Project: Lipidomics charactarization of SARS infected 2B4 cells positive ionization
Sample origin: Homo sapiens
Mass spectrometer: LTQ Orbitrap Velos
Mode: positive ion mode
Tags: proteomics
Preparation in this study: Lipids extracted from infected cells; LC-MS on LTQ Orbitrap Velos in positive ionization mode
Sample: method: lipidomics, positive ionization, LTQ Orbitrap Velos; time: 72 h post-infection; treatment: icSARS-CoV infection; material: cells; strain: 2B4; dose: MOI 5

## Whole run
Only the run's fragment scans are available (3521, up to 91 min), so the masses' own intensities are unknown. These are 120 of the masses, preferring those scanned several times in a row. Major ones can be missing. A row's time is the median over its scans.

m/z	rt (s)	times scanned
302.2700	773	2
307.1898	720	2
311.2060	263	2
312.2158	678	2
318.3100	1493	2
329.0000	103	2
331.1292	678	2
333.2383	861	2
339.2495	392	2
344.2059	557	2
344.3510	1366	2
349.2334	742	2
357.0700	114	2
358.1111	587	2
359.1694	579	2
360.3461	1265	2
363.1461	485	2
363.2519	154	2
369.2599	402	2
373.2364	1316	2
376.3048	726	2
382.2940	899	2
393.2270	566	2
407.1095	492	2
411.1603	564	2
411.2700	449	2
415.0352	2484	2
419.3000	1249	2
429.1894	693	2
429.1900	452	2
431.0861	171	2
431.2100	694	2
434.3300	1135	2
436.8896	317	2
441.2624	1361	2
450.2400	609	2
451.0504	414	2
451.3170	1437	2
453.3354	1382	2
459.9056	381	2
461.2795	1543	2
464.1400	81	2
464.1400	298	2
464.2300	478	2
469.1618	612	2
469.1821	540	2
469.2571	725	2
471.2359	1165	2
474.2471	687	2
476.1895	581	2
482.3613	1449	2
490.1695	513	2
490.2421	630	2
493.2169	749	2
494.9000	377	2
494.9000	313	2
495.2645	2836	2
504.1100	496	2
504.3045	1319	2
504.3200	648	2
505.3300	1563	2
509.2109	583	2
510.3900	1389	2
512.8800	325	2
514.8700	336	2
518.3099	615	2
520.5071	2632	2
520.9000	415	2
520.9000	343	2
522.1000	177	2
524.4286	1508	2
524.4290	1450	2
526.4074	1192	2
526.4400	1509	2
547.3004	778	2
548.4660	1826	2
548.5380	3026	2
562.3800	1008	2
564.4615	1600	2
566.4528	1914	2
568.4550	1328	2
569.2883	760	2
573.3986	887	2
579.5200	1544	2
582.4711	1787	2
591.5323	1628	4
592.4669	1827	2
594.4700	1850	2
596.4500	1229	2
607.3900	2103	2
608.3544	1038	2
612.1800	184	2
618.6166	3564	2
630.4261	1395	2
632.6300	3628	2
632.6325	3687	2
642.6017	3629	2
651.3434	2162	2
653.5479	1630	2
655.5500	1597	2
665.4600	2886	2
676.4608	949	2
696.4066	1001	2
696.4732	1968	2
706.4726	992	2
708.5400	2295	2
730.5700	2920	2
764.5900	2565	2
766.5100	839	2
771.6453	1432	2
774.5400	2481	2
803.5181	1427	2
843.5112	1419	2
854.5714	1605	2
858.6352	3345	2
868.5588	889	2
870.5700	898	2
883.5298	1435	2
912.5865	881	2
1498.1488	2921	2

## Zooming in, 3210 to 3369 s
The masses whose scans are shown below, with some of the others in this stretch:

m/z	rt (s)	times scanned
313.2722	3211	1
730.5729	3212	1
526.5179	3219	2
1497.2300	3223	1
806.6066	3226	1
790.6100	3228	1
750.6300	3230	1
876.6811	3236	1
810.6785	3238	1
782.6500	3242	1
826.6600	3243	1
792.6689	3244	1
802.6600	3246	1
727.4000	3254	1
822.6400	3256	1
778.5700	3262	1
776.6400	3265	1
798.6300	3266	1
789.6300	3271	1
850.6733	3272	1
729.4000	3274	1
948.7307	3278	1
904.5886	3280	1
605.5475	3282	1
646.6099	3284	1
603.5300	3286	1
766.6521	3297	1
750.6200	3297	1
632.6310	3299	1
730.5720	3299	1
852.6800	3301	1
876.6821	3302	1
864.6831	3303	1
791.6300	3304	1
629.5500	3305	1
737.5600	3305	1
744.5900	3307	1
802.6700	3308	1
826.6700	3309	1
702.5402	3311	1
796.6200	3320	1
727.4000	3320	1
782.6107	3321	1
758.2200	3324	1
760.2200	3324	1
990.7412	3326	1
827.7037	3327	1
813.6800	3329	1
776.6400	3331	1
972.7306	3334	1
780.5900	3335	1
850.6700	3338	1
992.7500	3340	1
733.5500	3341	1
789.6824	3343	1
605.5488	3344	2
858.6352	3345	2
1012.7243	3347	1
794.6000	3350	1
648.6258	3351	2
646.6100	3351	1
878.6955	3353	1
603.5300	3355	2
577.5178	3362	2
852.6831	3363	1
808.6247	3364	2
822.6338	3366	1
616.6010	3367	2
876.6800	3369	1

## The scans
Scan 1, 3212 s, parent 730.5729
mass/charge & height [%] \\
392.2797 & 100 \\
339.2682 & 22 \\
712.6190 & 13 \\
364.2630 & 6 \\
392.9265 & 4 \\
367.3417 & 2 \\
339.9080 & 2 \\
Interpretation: The ion is C41H81NO7P+.
Annotated peaks: 339.2682 = C24H35O+ | 364.2630 = C25H34NO+ | 392.2797 = C23H38NO4+

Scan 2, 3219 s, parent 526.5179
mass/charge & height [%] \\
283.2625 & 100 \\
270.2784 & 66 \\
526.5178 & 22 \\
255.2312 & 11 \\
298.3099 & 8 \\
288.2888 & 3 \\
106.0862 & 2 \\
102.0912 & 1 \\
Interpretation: The ion is C33H68NO3+. A better scan would help confirm this.
Annotated peaks: 255.2312 = C16H31O2+ | 270.2784 = C17H36NO+ | 283.2625 = C18H35O2+ | 298.3099 = C19H40NO+ | 526.5178 = C33H68NO3+ precursor

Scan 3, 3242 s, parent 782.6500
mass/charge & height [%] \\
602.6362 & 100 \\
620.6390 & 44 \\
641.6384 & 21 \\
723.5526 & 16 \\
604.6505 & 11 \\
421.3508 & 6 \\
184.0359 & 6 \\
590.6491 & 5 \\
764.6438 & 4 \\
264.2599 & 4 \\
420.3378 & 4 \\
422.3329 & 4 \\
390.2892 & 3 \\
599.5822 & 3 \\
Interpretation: Tentative composition C46H88NO8+. A better scan would help confirm this.
Annotated peaks: 421.3508 = C23H49O6+

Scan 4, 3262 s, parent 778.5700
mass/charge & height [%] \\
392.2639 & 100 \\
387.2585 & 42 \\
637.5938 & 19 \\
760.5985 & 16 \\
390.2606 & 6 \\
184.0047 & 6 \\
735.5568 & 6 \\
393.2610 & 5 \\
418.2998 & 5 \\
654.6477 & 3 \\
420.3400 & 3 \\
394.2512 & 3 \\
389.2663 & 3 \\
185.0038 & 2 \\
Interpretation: The ion is C45H81NO7P+. A better scan would help confirm this.

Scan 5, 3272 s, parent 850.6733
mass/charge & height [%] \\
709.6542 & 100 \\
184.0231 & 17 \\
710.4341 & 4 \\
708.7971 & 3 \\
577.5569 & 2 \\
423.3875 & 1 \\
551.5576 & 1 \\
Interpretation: Probably HexCer 42:1;O3, C48H93NO9, as [M+Na]+. This ion alone may not settle the call.
Annotated peaks: 184.0231 = C7H6NO5+

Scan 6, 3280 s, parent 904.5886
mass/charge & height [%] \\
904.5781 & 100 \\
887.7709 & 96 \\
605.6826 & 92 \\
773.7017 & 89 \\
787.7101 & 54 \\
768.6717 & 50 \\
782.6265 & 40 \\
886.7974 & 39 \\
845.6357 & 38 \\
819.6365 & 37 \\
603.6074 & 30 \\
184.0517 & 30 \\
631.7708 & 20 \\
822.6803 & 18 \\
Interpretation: Tentative composition C47H87NO13P+. Much of the strong signal is not assigned to this ion.

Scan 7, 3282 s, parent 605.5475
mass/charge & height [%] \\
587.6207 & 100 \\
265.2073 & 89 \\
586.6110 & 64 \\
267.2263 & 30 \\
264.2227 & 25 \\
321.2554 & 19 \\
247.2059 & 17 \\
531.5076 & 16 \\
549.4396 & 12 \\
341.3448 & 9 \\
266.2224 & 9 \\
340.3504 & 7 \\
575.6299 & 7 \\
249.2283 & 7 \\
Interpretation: The ion is C39H73O4+. A better scan would help confirm this. Much of the strong signal is not assigned to this ion.

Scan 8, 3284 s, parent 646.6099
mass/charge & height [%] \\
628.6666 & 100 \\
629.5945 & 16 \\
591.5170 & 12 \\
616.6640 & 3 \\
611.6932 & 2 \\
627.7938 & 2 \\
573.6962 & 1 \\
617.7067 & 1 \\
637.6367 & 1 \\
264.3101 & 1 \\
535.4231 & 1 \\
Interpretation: Tentative composition C42H80NO3+. A better scan would help confirm this. Much of the strong signal is not assigned to this ion.

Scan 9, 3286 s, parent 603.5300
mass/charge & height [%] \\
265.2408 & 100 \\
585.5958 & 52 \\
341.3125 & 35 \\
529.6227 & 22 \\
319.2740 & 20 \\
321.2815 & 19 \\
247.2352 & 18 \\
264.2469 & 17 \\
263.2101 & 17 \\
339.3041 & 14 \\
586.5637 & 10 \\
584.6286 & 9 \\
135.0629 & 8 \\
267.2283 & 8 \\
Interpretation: Tentative composition C39H71O4+. A better scan would help confirm this. Much of the strong signal is not assigned to this ion.

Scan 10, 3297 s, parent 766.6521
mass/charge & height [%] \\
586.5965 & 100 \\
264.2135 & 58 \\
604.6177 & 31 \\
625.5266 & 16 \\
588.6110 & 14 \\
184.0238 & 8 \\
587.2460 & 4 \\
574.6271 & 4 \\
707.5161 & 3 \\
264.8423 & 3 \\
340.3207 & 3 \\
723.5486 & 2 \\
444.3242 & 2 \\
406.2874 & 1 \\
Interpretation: Tentative composition C46H88NO7+. A better scan would help confirm this.

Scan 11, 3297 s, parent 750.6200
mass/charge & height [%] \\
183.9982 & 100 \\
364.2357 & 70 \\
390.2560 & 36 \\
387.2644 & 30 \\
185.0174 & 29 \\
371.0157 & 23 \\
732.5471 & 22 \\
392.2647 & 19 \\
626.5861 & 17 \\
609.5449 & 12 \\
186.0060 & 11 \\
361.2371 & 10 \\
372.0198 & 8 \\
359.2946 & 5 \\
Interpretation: Tentative composition C45H84NO7+. A better scan would help confirm this.

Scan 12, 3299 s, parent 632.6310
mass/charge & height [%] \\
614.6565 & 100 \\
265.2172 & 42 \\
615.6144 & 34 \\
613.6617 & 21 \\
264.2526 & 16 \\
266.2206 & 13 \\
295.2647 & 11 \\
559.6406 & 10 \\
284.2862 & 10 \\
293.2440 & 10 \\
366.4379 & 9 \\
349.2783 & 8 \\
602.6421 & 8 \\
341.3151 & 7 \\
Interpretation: The ion is C42H82NO2+. A better scan would help confirm this.

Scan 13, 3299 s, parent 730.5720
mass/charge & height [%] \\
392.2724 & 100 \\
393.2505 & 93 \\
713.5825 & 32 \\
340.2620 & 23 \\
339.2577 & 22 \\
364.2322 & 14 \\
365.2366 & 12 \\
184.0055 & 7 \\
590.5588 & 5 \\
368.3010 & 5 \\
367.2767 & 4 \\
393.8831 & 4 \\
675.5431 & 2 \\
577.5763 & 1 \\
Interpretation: Tentative composition C41H81NO7P+. A better scan would help confirm this.

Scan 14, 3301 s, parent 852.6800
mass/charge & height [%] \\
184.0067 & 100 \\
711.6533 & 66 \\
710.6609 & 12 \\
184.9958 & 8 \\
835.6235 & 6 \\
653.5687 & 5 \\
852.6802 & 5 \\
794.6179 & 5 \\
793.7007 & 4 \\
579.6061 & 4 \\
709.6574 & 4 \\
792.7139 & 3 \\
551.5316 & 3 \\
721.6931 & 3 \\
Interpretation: Tentative composition C50H95NO7P+. A better scan would help confirm this.
Annotated peaks: 579.6061 = C39H79O2+ | 852.6802 = C50H95NO7P+ precursor

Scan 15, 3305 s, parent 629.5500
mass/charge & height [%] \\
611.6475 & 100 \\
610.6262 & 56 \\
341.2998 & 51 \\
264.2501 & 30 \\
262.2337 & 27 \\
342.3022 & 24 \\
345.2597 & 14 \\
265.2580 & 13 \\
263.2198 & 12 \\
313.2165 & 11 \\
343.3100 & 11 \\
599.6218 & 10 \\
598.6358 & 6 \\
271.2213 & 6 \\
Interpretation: Tentative composition C41H73O4+. A better scan would help confirm this. Much of the strong signal is not assigned to this ion.

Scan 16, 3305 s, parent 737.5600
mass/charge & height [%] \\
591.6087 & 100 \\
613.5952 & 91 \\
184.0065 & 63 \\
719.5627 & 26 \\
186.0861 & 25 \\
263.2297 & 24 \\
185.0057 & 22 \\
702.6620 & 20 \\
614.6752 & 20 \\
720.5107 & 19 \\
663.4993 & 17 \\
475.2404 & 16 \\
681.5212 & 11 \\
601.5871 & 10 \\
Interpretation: Tentative composition C42H78N2O6P+. A better scan would help confirm this. Much of the strong signal is not assigned to this ion.

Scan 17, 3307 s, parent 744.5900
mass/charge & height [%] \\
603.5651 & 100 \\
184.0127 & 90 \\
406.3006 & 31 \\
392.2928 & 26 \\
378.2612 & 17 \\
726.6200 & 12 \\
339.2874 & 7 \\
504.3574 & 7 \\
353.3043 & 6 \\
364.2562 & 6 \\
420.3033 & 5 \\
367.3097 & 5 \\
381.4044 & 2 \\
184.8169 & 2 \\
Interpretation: Tentative composition C42H83NO7P+.
Annotated peaks: 339.2874 = C21H39O3+ | 353.3043 = C22H41O3+

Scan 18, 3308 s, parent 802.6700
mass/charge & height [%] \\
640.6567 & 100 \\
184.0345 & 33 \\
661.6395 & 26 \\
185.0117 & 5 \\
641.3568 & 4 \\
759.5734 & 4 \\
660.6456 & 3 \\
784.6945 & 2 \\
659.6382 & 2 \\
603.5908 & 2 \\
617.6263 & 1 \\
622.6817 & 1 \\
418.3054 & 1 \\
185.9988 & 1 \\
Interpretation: Tentatively the lipid HexCer 40:0;O3 (C46H91NO9, [M+H]+). A better scan would help confirm this.
Annotated peaks: 640.6567 = C41H86NO3+

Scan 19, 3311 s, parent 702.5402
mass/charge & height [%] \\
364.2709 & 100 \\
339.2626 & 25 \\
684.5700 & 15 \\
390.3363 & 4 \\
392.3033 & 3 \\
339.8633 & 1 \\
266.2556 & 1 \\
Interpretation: The ion is C39H77NO7P+. A better scan would help confirm this.

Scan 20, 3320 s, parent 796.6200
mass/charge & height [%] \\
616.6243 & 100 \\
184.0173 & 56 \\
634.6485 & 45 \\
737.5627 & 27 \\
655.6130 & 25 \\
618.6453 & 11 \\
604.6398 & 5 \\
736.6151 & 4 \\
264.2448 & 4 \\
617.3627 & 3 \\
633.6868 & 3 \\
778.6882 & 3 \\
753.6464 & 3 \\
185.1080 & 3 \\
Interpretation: Tentative composition C46H87NO7P+.

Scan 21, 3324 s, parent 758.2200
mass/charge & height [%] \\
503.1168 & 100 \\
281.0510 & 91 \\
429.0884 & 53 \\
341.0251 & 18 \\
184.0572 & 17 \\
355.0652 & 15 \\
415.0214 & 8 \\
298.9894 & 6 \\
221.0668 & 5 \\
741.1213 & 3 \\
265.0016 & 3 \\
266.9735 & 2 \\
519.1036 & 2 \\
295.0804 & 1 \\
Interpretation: Likely siloxane background ion. A better scan would help confirm this.

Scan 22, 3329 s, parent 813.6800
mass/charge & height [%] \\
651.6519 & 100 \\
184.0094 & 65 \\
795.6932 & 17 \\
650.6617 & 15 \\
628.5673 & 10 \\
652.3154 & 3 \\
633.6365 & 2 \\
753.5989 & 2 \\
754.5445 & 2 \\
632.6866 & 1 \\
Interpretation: Tentatively the lipid SM 42:2;O2 (C47H93N2O6P, [M+H]+). A better scan would help confirm this.
Annotated peaks: 650.6617 = C46H84N+

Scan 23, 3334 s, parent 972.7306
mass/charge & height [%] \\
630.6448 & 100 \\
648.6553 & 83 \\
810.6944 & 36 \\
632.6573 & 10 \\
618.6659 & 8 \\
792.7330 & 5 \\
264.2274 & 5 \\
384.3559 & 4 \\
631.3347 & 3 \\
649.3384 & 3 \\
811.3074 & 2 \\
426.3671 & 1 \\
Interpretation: Tentative composition C54H102NO13+. A better scan would help confirm this.
Annotated peaks: 648.6553 = C47H84+• | 810.6944 = C52H92NO5+

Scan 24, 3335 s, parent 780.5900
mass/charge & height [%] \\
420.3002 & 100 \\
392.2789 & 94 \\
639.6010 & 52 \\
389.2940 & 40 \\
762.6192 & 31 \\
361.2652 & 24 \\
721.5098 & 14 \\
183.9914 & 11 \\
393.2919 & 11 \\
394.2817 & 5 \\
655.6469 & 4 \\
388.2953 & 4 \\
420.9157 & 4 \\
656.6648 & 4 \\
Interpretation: Tentative composition C45H83NO7P+.
Annotated peaks: 183.9914 = C7H5O4P+• | 388.2953 = C21H43NO3P+ | 392.2789 = C23H38NO4+

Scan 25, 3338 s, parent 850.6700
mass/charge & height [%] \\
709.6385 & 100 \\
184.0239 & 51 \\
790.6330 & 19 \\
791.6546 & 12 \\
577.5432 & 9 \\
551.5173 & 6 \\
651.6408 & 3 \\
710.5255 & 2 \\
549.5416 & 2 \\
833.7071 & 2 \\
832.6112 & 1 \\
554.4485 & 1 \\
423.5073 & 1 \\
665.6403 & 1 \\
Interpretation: C50H93NO7P+; most likely C50H92NO7P as [M+H]+. No structure assigned. A better scan would help confirm this.
Annotated peaks: 551.5173 = C39H67O+ | 791.6546 = C48H90NO5P+•

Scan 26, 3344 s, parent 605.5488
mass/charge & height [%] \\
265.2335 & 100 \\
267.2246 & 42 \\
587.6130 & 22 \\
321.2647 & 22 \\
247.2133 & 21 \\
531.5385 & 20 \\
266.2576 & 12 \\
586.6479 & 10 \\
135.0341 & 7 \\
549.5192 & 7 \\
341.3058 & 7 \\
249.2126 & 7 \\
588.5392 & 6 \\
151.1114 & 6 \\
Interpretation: Tentative composition C39H73O4+.

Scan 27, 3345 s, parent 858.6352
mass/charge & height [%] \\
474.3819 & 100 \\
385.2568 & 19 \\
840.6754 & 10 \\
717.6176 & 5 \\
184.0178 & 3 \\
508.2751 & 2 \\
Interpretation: The ion is C51H89NO7P+. A better scan would help confirm this.
Annotated peaks: 717.6176 = C49H81O3+

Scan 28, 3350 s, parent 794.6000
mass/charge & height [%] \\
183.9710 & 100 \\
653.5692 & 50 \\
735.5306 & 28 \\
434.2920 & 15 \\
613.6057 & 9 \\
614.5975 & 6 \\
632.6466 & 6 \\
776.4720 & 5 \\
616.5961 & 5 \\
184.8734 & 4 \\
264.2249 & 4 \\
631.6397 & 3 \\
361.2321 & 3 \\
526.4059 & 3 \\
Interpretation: Tentative composition C46H85NO7P+. A better scan would help confirm this. Much of the strong signal is not assigned to this ion.

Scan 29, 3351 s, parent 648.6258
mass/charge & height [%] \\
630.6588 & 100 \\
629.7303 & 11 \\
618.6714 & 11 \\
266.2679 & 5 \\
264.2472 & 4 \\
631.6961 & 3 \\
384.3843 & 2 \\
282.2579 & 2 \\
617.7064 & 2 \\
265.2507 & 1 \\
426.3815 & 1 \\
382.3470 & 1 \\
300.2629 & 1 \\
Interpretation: The ion is C42H82NO3+. A better scan would help confirm this. Much of the strong signal is not assigned to this ion.

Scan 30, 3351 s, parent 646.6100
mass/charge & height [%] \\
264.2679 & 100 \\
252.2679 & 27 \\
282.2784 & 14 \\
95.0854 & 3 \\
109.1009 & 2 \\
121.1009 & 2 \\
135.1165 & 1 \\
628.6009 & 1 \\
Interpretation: Fragments are those of a ceramide. Mass fits Cer 18:1;O2/24:2, C42H79NO3, as [M+H]+.
Annotated peaks: 252.2679 = C17H34N+ | 264.2679 = C18H34N+ | 282.2784 = C18H36NO+

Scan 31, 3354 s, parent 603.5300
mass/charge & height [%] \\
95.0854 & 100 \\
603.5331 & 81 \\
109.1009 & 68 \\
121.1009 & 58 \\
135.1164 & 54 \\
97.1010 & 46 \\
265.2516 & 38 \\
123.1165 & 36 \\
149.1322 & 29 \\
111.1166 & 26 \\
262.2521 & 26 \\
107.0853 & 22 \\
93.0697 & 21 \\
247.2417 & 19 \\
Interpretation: C39H71O4+; most likely C39H72O5 as [M+H-H2O]+. No structure assigned.
Annotated peaks: 93.0697 = C7H9+ | 95.0854 = C7H11+ | 97.1010 = C7H13+ | 107.0853 = C8H11+ | 109.1009 = C8H13+ | 111.1166 = C8H15+ | 121.1009 = C9H13+ | 123.1165 = C9H15+ | 135.1164 = C10H15+ | 149.1322 = C11H17+ | 247.2417 = C18H31+ | 265.2516 = C18H33O+ | 603.5331 = C39H71O4+ precursor

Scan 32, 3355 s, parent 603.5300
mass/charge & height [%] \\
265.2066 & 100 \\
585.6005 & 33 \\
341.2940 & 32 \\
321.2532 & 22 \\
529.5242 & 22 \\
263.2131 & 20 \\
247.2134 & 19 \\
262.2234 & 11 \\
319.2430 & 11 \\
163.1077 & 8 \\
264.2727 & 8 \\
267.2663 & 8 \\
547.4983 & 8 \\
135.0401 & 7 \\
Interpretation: The ion is C39H71O4+. A better scan would help confirm this. Much of the strong signal is not assigned to this ion.

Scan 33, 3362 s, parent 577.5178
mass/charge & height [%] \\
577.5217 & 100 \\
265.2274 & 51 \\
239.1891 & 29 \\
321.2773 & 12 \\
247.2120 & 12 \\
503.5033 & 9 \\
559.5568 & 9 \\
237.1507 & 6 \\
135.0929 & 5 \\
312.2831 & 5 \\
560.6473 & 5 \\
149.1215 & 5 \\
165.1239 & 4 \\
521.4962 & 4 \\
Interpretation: The ion is C37H69O4+. A better scan would help confirm this.

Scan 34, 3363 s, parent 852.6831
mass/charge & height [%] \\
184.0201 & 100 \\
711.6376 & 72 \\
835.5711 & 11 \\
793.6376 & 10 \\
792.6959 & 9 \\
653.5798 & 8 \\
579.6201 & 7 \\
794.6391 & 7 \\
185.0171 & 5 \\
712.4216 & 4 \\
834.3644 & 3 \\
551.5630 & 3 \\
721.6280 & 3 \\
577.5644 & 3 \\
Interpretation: Tentative composition C50H95NO7P+. A better scan would help confirm this.

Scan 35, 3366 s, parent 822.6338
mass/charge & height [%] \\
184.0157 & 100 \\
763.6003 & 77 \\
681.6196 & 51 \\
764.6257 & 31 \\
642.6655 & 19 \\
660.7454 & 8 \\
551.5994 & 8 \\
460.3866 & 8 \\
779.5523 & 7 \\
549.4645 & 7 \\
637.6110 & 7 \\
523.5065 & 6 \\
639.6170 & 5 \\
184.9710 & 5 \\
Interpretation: Tentative composition C48H89NO7P+.
Annotated peaks: 184.0157 = C7H7NO3P+ | 523.5065 = C34H67O3+ | 549.4645 = C31H66O5P+ | 637.6110 = C41H81O4+ | 681.6196 = C46H81O3+ | 763.6003 = C46H84O6P+ loss of C2H5NO

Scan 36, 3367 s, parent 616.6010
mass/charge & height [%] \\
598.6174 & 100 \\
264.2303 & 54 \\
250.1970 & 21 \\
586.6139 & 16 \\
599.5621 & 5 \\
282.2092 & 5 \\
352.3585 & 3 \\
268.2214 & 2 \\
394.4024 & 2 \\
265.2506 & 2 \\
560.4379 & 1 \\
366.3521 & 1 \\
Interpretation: The ion is C41H78NO2+. A better scan would help confirm this. Much of the strong signal is not assigned to this ion.

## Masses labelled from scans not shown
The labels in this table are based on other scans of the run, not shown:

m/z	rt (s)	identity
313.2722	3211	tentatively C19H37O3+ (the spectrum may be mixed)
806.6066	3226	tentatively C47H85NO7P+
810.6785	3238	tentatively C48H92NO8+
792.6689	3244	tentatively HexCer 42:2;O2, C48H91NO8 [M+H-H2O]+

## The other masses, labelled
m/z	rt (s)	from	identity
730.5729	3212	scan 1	C41H81NO7P+
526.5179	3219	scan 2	probably C33H68NO3+
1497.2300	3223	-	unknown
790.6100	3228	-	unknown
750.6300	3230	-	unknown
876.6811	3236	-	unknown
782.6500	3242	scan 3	tentatively C46H88NO8+
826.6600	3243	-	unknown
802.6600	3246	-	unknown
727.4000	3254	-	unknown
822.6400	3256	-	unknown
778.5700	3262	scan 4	probably C45H81NO7P+
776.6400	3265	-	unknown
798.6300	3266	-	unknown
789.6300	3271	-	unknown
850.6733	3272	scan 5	likely HexCer 42:1;O3, C48H93NO9 [M+Na]+
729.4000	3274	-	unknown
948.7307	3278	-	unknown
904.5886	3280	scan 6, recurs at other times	tentatively C47H87NO13P+ (the spectrum may be mixed) (perhaps background, or a peak's tail)
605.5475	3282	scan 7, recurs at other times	probably C39H73O4+ (the spectrum may be mixed) (perhaps background, or a peak's tail)
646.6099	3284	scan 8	tentatively C42H80NO3+ (the spectrum may be mixed)
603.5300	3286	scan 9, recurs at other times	tentatively C39H71O4+ (the spectrum may be mixed) (perhaps background, or a peak's tail)
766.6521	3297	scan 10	tentatively C46H88NO7+
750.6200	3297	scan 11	tentatively C45H84NO7+
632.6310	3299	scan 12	probably C42H82NO2+
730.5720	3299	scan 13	tentatively C41H81NO7P+
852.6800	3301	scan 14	tentatively C50H95NO7P+
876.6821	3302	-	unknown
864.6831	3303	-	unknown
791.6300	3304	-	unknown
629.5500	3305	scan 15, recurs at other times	tentatively C41H73O4+ (the spectrum may be mixed) (perhaps background, or a peak's tail)
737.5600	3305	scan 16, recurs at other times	tentatively C42H78N2O6P+ (the spectrum may be mixed) (perhaps background, or a peak's tail)
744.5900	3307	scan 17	tentatively C42H83NO7P+
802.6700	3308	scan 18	tentatively HexCer 40:0;O3, C46H91NO9 [M+H]+
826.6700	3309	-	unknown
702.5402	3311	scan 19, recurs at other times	probably C39H77NO7P+ (perhaps background, or a peak's tail)
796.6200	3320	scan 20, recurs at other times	tentatively C46H87NO7P+ (perhaps background, or a peak's tail)
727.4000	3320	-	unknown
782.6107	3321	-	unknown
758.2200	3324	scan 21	probably a siloxane background ion
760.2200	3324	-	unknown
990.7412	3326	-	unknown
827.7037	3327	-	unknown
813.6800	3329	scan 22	tentatively SM 42:2;O2, C47H93N2O6P [M+H]+
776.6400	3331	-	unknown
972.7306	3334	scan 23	tentatively C54H102NO13+
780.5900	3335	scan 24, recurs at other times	tentatively C45H83NO7P+ (perhaps background, or a peak's tail)
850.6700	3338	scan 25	probably C50H92NO7P [M+H]+
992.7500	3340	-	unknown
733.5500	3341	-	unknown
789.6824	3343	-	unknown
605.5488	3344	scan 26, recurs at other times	tentatively C39H73O4+ (perhaps background, or a peak's tail)
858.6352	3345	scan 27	probably C51H89NO7P+
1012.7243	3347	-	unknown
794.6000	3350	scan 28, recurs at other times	tentatively C46H85NO7P+ (the spectrum may be mixed) (perhaps background, or a peak's tail)
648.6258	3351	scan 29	probably C42H82NO3+ (the spectrum may be mixed)
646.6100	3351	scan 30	Cer 18:1;O2/24:2, C42H79NO3 [M+H]+
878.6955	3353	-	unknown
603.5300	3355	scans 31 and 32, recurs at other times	probably C39H72O5 [M+H-H2O]+ (perhaps background, or a peak's tail)
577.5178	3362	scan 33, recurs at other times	probably C37H69O4+ (perhaps background, or a peak's tail)
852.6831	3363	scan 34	tentatively C50H95NO7P+
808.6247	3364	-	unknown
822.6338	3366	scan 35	tentatively C48H89NO7P+
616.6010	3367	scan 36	probably C41H78NO2+ (the spectrum may be mixed)
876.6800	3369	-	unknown